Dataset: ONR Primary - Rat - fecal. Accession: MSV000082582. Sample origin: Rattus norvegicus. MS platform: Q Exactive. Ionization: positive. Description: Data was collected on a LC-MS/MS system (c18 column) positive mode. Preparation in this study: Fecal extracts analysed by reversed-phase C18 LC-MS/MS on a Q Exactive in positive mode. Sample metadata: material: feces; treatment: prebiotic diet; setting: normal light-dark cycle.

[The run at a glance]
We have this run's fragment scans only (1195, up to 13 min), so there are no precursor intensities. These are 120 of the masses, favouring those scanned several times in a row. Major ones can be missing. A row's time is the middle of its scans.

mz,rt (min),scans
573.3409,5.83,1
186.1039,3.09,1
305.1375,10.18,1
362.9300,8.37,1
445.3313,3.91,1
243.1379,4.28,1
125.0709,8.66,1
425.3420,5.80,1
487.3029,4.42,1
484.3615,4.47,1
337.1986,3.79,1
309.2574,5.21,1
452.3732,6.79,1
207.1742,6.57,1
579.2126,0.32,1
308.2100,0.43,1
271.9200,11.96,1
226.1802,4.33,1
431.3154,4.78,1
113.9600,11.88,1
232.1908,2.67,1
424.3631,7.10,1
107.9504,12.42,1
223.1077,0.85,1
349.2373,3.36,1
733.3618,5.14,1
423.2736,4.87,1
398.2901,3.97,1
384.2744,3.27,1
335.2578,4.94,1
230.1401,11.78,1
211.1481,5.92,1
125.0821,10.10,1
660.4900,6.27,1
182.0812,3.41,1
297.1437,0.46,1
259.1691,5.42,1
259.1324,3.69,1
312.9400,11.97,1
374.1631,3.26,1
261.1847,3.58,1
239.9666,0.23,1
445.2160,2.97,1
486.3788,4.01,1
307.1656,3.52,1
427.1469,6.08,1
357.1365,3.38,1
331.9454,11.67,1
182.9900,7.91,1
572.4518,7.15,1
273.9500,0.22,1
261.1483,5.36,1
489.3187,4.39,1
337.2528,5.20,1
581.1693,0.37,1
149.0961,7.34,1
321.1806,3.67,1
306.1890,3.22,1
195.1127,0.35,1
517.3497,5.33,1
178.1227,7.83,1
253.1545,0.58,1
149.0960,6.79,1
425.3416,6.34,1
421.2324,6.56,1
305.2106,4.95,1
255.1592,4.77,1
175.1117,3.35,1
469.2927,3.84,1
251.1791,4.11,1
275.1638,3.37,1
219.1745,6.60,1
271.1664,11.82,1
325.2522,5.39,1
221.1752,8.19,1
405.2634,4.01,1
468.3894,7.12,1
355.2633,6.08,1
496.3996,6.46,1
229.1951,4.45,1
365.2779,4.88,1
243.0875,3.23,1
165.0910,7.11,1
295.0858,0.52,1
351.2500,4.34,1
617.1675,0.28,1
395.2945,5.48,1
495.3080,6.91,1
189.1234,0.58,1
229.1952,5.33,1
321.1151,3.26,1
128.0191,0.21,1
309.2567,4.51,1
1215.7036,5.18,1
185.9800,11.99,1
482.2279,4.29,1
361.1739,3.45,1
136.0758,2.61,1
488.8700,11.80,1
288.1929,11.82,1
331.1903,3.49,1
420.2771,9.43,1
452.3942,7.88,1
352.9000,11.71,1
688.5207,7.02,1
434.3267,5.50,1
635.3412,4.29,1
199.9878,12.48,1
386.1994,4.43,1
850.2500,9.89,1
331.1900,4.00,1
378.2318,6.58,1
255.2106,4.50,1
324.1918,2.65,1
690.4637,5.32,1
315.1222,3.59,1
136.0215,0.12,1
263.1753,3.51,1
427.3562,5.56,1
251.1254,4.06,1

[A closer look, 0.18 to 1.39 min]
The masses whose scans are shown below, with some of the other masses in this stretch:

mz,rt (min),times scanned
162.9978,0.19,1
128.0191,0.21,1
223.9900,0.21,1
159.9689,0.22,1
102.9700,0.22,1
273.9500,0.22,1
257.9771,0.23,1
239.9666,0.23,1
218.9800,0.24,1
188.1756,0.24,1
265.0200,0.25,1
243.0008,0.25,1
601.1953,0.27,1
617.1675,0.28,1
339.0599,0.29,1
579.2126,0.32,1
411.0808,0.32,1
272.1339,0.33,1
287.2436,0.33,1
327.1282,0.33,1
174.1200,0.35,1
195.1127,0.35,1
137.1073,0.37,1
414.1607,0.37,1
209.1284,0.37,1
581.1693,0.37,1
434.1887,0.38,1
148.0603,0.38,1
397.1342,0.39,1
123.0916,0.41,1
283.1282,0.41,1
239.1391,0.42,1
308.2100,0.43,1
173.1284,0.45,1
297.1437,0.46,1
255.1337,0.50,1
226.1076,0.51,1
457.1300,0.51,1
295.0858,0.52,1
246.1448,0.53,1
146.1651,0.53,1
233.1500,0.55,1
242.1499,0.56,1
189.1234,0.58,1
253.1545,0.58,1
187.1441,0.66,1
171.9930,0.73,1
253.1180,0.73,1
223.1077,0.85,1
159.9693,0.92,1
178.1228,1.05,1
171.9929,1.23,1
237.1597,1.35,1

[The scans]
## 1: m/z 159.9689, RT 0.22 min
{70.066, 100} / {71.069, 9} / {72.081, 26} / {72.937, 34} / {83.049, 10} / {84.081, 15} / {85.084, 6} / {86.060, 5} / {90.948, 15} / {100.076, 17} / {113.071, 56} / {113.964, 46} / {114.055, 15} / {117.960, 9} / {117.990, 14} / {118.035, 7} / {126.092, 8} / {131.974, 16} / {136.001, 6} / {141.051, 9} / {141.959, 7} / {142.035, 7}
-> Likely inorganic or metal-containing ion. This scan alone may not settle the call.

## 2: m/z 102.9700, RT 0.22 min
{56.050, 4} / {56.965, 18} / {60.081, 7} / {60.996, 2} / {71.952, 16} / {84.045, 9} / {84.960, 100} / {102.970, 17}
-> Likely inorganic or metal-containing ion.

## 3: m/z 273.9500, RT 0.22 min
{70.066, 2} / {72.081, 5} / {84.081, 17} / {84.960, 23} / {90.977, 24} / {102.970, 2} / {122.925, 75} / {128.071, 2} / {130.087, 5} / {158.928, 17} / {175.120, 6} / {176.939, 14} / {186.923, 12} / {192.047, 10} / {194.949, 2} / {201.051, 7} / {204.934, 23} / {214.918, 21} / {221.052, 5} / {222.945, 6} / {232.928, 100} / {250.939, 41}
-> Likely inorganic or metal-containing ion.

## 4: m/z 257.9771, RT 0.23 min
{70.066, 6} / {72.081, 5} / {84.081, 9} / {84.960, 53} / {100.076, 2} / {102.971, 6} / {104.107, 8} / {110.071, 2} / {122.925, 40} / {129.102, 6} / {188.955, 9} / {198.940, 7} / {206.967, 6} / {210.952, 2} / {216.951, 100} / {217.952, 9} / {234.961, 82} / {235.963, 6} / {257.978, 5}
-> Likely inorganic or metal-containing ion.

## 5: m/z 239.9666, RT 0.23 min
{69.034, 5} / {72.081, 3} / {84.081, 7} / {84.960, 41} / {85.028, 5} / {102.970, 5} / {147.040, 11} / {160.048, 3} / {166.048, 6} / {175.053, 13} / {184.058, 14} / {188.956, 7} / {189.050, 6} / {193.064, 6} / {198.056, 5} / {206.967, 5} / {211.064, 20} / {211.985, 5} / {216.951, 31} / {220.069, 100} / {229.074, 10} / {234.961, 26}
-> Likely inorganic or metal-containing ion. This scan alone may not settle the call.

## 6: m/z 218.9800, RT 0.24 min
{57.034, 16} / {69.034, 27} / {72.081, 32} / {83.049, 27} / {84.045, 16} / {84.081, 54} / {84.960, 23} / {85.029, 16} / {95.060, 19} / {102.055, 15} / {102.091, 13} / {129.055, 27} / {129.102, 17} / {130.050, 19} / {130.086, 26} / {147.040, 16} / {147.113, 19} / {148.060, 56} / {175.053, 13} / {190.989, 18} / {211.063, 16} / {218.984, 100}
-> Likely inorganic or metal-containing ion. This scan alone may not settle the call.

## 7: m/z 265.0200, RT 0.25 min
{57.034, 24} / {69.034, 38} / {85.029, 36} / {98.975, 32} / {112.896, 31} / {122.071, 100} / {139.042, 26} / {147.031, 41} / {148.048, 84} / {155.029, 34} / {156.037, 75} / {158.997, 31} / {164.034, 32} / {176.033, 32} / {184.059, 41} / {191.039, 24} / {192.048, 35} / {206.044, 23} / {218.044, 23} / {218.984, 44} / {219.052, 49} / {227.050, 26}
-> Small ions: 57.034 C3H5O+.

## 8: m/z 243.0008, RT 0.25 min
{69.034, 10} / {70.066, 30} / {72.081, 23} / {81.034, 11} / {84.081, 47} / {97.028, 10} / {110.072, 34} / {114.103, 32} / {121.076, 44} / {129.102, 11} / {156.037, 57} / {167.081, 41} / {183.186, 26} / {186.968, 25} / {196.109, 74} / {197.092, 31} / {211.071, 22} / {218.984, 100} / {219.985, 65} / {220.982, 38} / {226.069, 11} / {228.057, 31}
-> Likely inorganic or metal-containing ion. This scan alone may not settle the call.

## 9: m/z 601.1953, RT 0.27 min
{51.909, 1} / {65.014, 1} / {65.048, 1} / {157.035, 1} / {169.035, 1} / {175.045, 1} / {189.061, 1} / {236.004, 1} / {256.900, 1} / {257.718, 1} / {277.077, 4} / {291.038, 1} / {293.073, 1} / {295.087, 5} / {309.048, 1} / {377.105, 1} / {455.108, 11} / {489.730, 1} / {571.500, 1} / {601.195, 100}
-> Ion formula C21H38NaO18+; adduct and structure open. This ion alone may not settle the call.

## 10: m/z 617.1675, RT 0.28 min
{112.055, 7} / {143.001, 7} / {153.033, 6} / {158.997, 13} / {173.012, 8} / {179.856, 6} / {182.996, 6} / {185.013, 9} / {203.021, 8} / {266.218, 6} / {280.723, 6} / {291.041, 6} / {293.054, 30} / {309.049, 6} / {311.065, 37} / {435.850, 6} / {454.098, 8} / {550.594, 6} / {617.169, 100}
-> Tentative composition C21H38KO18+. This ion alone may not settle the call.

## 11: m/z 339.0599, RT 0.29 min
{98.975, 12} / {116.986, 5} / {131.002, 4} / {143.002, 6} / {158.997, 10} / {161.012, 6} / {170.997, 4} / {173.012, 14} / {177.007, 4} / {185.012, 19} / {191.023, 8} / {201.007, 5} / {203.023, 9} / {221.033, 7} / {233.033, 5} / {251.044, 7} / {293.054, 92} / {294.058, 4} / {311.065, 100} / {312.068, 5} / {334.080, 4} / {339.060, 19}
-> Likely metal adduct ion.

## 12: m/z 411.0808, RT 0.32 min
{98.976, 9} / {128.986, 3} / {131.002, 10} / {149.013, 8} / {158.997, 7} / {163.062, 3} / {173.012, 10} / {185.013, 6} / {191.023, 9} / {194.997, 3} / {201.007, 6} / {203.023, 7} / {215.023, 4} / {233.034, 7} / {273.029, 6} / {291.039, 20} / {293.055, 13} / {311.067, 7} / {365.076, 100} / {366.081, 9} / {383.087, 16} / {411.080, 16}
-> Losses from the precursor: CO to 383.087, CH2O2 to 365.076. Formula candidates: C11H25O12P2+ 0.15.

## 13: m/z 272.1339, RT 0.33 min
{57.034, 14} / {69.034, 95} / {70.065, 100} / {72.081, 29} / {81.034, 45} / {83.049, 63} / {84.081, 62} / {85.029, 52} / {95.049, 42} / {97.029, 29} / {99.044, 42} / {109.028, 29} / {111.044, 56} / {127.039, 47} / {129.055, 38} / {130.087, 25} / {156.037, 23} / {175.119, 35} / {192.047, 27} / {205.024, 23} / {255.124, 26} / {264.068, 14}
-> Tentative composition C9H22NO8+.
Assigned peaks: 57.034 C3H5O+; 69.034 C4H5O+; 81.034 C5H5O+; 83.049 C5H7O+; 85.029 C4H5O2+; 95.049 C6H7O+; 97.029 C5H5O2+; 99.044 C5H7O2+; 109.028 C6H5O2+; 111.044 C6H7O2+; 127.039 C6H7O3+; 129.055 C6H9O3+

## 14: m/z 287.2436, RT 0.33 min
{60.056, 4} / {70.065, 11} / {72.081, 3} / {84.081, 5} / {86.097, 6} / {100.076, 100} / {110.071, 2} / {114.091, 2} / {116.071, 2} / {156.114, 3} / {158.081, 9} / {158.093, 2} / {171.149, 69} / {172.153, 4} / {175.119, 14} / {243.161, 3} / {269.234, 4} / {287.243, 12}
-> [M+H]+ of C14H30N4O2, probably N1,N12-Diacetylspermine, CC(=O)NCCCNCCCCNCCCNC(C)=O.
Structure candidates for C14H30N4O2 [M+H]+, most likely first: N1,N12-Diacetylspermine, CC(=O)NCCCNCCCCNCCCNC(C)=O 72%; something else 28%
Assigned peaks: 70.065 C4H8N+; 84.081 C5H10N+; 86.097 C5H12N+; 100.076 C5H10NO+ from *CCCNC(C)=O; 171.149 C9H19N2O+ from *CCCCNCCCNC(C)=O; 175.119 C6H15N4O2+; 269.234 C14H29N4O+ loss of H2O; 287.243 precursor

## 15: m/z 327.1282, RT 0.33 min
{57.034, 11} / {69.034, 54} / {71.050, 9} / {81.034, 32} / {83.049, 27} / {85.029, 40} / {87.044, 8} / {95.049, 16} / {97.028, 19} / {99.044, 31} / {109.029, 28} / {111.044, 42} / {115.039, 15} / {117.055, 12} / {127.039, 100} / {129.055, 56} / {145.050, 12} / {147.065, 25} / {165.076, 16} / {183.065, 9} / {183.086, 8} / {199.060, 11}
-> Ion formula C12H23O10+; adduct and structure open.
Structure candidates for C12H24O11 [M+H-H2O]+, most likely first: maltitol, OCC(O)C(O)C(OC1OC(CO)C(O)C(O)C1O)C(O)CO 28%; alpha-Galf-(1->2)-Gal-OH, OCC(O)C(O)C(O)C(CO)OC1OC(C(O)CO)C(O)C1O 3%; something else 69%
Assigned peaks: 57.034 C3H5O+; 69.034 C4H5O+; 71.050 C4H7O+; 81.034 C5H5O+; 83.049 C5H7O+; 85.029 C4H5O2+; 87.044 C4H7O2+; 95.049 C6H7O+; 97.028 C5H5O2+; 99.044 C5H7O2+; 109.029 C6H5O2+; 111.044 C6H7O2+; 115.039 C5H7O3+; 117.055 C5H9O3+; 127.039 C6H7O3+; 129.055 C6H9O3+; 145.050 C6H9O4+; 147.065 C6H11O4+; 165.076 C6H13O5+; 183.065 C9H11O4+; 183.086 C6H15O6+; 199.060 C9H11O5+

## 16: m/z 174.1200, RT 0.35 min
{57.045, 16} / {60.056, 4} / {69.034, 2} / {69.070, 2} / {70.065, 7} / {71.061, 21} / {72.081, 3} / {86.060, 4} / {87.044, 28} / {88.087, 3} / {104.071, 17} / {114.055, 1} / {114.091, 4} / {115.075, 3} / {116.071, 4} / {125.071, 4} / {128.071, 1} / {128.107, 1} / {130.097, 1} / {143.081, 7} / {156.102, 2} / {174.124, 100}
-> Unassigned.

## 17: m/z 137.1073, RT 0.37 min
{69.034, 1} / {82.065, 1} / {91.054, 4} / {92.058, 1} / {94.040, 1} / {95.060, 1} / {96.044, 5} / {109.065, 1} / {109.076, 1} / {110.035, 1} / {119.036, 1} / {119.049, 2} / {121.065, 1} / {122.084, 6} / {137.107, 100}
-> C8H13N2+; most likely C8H12N2 as [M+H]+. No structure assigned.

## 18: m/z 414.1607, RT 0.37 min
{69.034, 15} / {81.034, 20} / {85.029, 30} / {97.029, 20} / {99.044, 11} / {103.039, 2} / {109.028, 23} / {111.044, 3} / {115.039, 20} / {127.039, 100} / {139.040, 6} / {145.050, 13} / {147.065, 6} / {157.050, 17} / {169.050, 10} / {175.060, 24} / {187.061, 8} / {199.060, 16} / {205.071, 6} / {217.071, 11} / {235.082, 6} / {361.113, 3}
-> C15H28NO12+; most likely C15H24O12 as [M+NH4]+. No structure assigned.
Assigned peaks: 69.034 C4H5O+; 81.034 C5H5O+; 85.029 C4H5O2+; 97.029 C5H5O2+; 99.044 C5H7O2+; 109.028 C6H5O2+; 115.039 C5H7O3+; 127.039 C6H7O3+; 139.040 C7H7O3+; 145.050 C6H9O4+; 147.065 C6H11O4+; 157.050 C7H9O4+; 169.050 C8H9O4+; 175.060 C7H11O5+; 187.061 C8H11O5+; 199.060 C9H11O5+; 205.071 C8H13O6+; 217.071 C9H13O6+; 235.082 C9H15O7+

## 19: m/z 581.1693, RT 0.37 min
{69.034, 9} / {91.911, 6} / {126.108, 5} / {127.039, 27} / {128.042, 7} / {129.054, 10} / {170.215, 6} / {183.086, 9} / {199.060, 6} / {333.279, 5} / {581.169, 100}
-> C21H34NaO17+; most likely C21H34O17 as [M+Na]+. No structure assigned. This ion alone may not settle the call.
Assigned peaks: 69.034 C4H5O+; 127.039 C6H7O3+; 129.054 C6H9O3+; 183.086 C6H15O6+; 199.060 C9H11O5+; 581.169 precursor

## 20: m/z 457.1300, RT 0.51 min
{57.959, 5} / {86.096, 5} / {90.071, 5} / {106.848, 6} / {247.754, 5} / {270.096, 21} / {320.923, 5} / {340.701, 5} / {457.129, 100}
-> Small ions: 86.096 C5H12N+. Possible markers: 86.096 (leucine or isoleucine immonium). Formula candidates: C23H20F3N4OS+ 0.22.

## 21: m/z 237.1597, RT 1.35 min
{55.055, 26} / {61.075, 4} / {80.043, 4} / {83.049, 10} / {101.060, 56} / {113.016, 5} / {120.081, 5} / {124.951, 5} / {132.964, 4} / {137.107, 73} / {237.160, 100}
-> Ion formula C13H21N2O2+; adduct and structure open.
Assigned peaks: 55.055 C4H7+; 61.075 C2H9N2+; 83.049 C5H7O+; 101.060 C5H9O2+; 120.081 C8H10N+; 137.107 C8H13N2+; 237.160 precursor

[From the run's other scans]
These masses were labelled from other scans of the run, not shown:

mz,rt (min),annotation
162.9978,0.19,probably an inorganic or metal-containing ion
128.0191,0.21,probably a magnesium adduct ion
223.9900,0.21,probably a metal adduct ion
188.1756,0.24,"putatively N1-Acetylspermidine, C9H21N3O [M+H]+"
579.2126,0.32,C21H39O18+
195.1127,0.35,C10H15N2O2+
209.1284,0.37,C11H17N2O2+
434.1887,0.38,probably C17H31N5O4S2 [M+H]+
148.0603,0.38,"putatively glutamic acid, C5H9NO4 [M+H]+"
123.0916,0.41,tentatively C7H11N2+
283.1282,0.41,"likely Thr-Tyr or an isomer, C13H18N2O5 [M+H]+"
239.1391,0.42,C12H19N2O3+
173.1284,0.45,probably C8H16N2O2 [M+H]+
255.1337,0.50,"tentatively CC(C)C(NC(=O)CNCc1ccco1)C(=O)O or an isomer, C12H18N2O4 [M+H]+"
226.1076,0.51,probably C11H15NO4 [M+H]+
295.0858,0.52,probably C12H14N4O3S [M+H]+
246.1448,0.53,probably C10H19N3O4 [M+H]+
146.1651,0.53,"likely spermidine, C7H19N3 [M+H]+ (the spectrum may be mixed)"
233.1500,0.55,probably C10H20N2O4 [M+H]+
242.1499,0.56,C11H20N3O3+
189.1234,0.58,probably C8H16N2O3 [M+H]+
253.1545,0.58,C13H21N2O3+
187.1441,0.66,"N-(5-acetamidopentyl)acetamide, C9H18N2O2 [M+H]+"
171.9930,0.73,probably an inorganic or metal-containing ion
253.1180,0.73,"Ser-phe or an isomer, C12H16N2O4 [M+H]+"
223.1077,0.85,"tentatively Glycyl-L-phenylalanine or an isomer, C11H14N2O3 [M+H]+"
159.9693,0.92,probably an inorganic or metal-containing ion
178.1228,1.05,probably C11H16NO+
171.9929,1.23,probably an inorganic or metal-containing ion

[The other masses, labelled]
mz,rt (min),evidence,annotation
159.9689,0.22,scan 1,probably an inorganic or metal-containing ion
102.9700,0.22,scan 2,probably an inorganic or metal-containing ion
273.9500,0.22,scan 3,probably an inorganic or metal-containing ion
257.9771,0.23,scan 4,probably an inorganic or metal-containing ion
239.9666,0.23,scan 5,probably an inorganic or metal-containing ion
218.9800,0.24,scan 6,probably an inorganic or metal-containing ion
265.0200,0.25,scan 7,unassigned
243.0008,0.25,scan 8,probably an inorganic or metal-containing ion
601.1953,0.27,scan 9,probably C21H38NaO18+
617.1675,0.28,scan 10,tentatively C21H38KO18+
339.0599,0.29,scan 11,probably a metal adduct ion
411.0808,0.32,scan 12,unassigned
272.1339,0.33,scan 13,tentatively C9H22NO8+
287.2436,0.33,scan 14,"likely N1,N12-Diacetylspermine, C14H30N4O2 [M+H]+"
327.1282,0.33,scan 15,C12H23O10+
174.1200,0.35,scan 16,unassigned
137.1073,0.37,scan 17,probably C8H12N2 [M+H]+
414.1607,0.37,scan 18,probably C15H24O12 [M+NH4]+
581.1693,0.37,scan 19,probably C21H34O17 [M+Na]+
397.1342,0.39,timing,probably [M+H]+ of the molecule that gives 414.1607 (C15H24O12)
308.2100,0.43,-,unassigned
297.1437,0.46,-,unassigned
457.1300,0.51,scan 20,unassigned
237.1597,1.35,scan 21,C13H21N2O2+

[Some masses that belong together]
- At 0.37 min, 2 masses probably come from one molecule, C15H24O12: 414.1607 [M+NH4]+ and 397.1342 [M+H]+.